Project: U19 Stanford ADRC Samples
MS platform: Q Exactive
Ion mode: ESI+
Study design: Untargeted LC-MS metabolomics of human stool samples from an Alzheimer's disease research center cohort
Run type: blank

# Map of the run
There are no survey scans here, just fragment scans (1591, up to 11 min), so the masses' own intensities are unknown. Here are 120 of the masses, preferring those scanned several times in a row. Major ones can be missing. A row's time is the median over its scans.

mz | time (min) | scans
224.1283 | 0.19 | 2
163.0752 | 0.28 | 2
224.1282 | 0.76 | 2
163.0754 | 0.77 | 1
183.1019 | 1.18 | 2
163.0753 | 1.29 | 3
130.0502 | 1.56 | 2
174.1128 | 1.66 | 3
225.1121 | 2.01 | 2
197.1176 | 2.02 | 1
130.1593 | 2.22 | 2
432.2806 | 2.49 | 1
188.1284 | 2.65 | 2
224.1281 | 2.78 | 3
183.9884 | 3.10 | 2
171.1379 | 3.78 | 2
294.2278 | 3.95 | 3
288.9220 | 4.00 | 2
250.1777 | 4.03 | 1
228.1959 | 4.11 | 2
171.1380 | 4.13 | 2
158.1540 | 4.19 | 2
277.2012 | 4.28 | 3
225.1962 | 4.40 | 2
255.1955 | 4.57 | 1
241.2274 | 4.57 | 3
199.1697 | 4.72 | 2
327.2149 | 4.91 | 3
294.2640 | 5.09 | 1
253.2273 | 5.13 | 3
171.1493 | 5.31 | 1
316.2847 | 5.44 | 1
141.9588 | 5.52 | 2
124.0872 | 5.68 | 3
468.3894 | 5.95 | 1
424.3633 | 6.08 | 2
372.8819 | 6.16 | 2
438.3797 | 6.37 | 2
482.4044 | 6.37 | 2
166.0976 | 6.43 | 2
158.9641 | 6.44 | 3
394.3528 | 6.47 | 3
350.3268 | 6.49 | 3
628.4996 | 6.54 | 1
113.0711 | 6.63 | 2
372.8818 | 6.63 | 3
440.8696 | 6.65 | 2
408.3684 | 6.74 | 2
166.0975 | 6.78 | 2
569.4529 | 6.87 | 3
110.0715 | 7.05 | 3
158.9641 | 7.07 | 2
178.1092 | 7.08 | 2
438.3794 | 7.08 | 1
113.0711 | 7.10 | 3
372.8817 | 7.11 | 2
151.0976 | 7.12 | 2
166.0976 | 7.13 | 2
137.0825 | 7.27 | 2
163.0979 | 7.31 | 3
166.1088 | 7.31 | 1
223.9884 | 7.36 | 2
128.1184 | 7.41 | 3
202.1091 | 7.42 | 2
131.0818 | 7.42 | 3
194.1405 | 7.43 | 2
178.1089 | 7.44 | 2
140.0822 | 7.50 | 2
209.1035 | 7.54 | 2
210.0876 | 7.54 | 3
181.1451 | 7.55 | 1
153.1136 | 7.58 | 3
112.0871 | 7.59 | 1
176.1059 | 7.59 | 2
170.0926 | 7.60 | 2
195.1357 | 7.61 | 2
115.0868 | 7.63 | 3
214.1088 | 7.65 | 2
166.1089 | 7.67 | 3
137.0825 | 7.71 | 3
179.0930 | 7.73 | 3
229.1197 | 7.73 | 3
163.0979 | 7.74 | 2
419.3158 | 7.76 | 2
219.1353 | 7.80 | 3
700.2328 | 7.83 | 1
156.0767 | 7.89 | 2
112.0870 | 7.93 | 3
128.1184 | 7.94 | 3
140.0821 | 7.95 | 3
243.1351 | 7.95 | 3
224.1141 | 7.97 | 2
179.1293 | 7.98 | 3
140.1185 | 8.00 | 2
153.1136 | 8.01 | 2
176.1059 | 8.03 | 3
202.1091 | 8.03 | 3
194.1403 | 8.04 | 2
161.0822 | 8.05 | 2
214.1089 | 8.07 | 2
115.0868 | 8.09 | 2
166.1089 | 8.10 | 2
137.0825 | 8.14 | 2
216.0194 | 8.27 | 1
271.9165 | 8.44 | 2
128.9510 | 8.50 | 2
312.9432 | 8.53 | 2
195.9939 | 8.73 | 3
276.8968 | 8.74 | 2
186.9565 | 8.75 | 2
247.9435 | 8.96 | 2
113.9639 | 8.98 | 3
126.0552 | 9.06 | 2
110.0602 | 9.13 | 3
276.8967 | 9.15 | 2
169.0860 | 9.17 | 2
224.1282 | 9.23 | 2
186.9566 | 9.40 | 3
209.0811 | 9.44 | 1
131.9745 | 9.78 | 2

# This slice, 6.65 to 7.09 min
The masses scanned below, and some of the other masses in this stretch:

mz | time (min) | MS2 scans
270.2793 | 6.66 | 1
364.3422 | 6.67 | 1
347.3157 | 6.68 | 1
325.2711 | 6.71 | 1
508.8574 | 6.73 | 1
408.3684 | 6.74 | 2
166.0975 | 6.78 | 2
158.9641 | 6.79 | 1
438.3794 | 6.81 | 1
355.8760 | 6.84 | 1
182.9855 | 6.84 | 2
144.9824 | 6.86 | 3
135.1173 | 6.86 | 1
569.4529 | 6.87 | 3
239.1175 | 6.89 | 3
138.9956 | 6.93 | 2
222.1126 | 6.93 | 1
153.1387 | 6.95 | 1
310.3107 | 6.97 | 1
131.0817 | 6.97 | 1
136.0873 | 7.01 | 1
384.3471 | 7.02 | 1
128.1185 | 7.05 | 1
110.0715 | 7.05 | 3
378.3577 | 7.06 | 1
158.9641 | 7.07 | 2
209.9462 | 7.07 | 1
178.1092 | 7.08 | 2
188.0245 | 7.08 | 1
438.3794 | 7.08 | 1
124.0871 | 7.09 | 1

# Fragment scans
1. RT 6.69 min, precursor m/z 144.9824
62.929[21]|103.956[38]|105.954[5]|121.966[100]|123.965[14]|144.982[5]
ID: Reads as inorganic or metal-containing ion. (p = 0.80)

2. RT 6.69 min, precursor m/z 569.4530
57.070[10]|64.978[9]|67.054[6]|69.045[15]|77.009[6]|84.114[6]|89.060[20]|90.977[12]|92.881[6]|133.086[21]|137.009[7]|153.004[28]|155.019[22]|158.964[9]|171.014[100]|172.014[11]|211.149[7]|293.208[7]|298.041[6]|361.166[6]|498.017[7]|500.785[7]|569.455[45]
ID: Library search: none. No formula scored well. Fragments with one fitting formula: 133.086 C6H13O3+, 89.060 C4H9O2+, 69.045 C3H5N2+, 57.070 C4H9+. Often a marker: 133.086 (polyethylene glycol unit), 89.060 (polyethylene glycol unit); isomers are possible.

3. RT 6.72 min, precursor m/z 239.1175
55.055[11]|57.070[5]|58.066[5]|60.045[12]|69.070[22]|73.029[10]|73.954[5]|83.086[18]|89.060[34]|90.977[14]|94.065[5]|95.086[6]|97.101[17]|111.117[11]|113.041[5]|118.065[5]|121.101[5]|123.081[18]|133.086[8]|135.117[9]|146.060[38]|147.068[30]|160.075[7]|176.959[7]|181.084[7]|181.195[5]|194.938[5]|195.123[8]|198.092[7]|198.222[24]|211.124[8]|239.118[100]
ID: Ion formula probably C15H15N2O+. This spectrum alone may not be enough to confirm it.

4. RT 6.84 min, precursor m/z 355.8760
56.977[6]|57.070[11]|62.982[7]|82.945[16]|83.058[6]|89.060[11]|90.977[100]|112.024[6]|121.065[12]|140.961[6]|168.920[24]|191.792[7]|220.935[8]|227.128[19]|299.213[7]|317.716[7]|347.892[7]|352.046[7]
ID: Reads as inorganic or metal-containing ion. (p = 0.65)

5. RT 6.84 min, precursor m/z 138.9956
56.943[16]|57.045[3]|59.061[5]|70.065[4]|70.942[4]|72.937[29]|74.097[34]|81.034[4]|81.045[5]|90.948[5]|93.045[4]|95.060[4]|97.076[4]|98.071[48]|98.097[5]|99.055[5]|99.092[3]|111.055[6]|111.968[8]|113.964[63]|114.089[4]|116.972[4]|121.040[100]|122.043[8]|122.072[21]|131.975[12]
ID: Reads as inorganic or metal-containing ion. This scan alone may not settle the call. (p = 0.78)

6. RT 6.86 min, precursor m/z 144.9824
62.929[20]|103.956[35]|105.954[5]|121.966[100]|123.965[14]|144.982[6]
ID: Reads as inorganic or metal-containing ion. (p = 0.80)

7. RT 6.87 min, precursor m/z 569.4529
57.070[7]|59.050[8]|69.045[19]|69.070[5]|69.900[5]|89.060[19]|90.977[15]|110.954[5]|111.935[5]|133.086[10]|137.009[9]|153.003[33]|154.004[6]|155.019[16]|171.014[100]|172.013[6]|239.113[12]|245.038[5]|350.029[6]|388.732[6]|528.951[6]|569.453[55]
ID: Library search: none. No formula scored well. Fragments with one fitting formula: 133.086 C6H13O3+, 89.060 C4H9O2+, 69.045 C3H5N2+, 59.050 C3H7O+, 57.070 C4H9+. Often a marker: 89.060 (polyethylene glycol unit); isomers are possible.

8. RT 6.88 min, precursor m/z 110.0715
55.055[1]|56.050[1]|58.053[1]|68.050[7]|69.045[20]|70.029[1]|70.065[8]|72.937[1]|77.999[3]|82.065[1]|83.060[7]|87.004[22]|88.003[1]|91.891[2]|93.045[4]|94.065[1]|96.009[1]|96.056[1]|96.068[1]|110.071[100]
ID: Composition C5H8N3+; not identified further. (p = 1.00).
Fragment ions:
  55.055 C4H7+ (loss of CHN3)
  56.050 C3H6N+ (loss of C2H2N2)
  68.050 C4H6N+ (loss of CH2N2)
  69.045 C3H5N2+ (loss of C2H3N)
  70.065 C4H8N+ (loss of CN2)
  83.060 C4H7N2+ (loss of HCN)
  93.045 C5H5N2+ (loss of NH3)
  110.071 C5H8N3+ (precursor)

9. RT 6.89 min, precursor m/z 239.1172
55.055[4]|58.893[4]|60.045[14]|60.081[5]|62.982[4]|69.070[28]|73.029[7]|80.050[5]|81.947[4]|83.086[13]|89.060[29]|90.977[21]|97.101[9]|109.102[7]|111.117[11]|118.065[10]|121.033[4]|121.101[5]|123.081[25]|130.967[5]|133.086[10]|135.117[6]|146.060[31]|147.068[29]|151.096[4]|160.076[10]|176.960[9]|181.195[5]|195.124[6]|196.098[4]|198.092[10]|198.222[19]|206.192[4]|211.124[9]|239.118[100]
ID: Ion formula probably C15H15N2O+. This spectrum alone may not be enough to confirm it.

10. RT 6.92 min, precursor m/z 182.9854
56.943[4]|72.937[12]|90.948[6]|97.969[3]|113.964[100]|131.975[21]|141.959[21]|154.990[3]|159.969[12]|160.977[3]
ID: Reads as inorganic or metal-containing ion. (p = 0.80)

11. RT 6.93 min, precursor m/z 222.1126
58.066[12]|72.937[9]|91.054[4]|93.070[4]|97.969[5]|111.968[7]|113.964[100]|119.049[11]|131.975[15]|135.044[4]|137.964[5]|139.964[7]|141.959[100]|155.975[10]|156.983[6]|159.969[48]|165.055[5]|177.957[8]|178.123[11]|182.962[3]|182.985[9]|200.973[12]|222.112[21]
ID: Ion formula probably C12H16NO3+. Some main peaks are unassigned, so the spectrum may be mixed.

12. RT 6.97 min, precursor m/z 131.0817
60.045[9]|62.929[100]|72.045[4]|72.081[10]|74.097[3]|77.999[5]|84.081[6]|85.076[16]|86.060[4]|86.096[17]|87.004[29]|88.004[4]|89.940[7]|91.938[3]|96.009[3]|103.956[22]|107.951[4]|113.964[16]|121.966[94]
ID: Ion formula probably C5H11N2O2+. Some main peaks are unassigned, so the spectrum may be mixed.

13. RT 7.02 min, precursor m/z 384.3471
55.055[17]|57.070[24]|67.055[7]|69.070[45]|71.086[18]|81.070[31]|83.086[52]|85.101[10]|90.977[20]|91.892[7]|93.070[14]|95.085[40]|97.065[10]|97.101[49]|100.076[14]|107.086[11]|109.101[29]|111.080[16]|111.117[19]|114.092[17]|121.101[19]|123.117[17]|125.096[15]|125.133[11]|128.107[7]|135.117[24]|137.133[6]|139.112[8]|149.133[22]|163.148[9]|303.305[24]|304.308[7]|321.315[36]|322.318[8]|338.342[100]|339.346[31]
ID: Likely formula C23H45NO3 ([M+H]+, ion C23H46NO3+). (p = 0.98).
Fragment ions:
  55.055 C4H7+
  57.070 C4H9+
  67.055 C5H7+
  69.070 C5H9+
  71.086 C5H11+
  81.070 C6H9+
  83.086 C6H11+
  85.101 C6H13+
  93.070 C7H9+
  95.085 C7H11+
  97.065 C6H9O+
  97.101 C7H13+
  100.076 C5H10NO+
  107.086 C8H11+
  109.101 C8H13+
  111.080 C7H11O+
  111.117 C8H15+
  114.092 C6H12NO+
  121.101 C9H13+
  123.117 C9H15+
  125.096 C8H13O+
  125.133 C9H17+
  128.107 C7H14NO+
  135.117 C10H15+
  137.133 C10H17+
  139.112 C9H15O+
  149.133 C11H17+
  163.148 C12H19+
  303.305 C22H39+
  321.315 C22H41O+ (loss of CH5NO2)
  338.342 C22H44NO+ (loss of CH2O2)

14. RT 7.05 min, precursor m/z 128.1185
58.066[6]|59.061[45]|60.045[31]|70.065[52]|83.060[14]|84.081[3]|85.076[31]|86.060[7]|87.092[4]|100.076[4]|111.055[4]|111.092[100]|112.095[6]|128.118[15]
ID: Composition C6H14N3+; not identified further. (p = 1.00).
Fragment ions:
  58.066 C3H8N+ (loss of C3H6N2)
  59.061 C2H7N2+ (loss of C4H7N)
  70.065 C4H8N+ (loss of C2H6N2)
  83.060 C4H7N2+ (loss of C2H7N)
  85.076 C4H9N2+ (loss of C2H5N)
  87.092 C4H11N2+ (loss of C2H3N)
  111.092 C6H11N2+ (loss of NH3)
  128.118 C6H14N3+ (precursor)
Chance of each structure for C6H13N3 [M+H]+:
  2-(2-methyl-4,5-dihydroimidazol-1-yl)ethanamine, CC1=NCCN1CCN 0.10
  not listed 0.90

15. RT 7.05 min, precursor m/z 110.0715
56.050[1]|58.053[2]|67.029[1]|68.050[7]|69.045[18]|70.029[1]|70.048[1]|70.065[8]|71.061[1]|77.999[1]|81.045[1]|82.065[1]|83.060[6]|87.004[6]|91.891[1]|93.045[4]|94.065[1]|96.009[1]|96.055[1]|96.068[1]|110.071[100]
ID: Composition C5H8N3+; not identified further. (p = 1.00).
Fragment ions:
  56.050 C3H6N+ (loss of C2H2N2)
  67.029 C3H3N2+ (loss of C2H5N)
  68.050 C4H6N+ (loss of CH2N2)
  69.045 C3H5N2+ (loss of C2H3N)
  70.065 C4H8N+ (loss of CN2)
  81.045 C4H5N2+ (loss of CH3N)
  83.060 C4H7N2+ (loss of HCN)
  93.045 C5H5N2+ (loss of NH3)
  96.055 C4H6N3+ (loss of CH2)
  110.071 C5H8N3+ (precursor)

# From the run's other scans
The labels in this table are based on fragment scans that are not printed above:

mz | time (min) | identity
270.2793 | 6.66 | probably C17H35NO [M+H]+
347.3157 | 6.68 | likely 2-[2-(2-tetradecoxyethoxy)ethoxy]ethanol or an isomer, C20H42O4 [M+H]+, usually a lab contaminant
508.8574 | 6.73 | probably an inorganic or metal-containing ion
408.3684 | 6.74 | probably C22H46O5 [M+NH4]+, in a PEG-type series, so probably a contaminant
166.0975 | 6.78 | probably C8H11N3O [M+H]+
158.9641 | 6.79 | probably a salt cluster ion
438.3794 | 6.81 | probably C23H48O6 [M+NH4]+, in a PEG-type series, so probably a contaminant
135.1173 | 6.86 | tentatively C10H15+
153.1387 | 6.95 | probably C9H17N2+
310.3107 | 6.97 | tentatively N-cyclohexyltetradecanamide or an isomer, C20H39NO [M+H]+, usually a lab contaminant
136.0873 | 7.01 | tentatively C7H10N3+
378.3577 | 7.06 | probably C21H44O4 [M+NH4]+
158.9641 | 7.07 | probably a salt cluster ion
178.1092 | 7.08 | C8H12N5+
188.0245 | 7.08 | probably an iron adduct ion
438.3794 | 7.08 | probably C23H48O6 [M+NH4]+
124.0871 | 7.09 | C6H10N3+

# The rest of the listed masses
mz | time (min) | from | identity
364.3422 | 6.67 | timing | probably [M+NH4]+ of the molecule that gives 347.3157 (likely 2-[2-(2-tetradecoxyethoxy)ethoxy]ethanol or an isomer), usually a lab contaminant
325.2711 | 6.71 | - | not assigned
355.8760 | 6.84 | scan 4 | probably an inorganic or metal-containing ion
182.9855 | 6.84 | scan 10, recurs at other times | probably an inorganic or metal-containing ion (perhaps background, or a peak's tail)
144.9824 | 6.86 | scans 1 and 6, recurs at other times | probably an inorganic or metal-containing ion (perhaps background, or a peak's tail)
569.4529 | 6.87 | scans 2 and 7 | not assigned
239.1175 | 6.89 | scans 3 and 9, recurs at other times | tentatively C15H15N2O+ (perhaps background, or a peak's tail)
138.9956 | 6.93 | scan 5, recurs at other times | probably an inorganic or metal-containing ion (perhaps background, or a peak's tail)
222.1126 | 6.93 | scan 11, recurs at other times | tentatively C12H16NO3+ (the spectrum may be mixed) (perhaps background, or a peak's tail)
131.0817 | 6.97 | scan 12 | tentatively C5H11N2O2+ (the spectrum may be mixed)
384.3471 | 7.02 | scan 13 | probably C23H45NO3 [M+H]+
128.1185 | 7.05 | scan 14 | C6H14N3+
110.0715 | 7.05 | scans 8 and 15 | C5H8N3+
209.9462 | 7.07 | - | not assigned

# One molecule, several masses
- At 6.68 min, 2 masses probably come from one molecule, likely 2-[2-(2-tetradecoxyethoxy)ethoxy]ethanol or an isomer (C20H42O4), usually a lab contaminant: 347.3157 [M+H]+ and 364.3422 [M+NH4]+.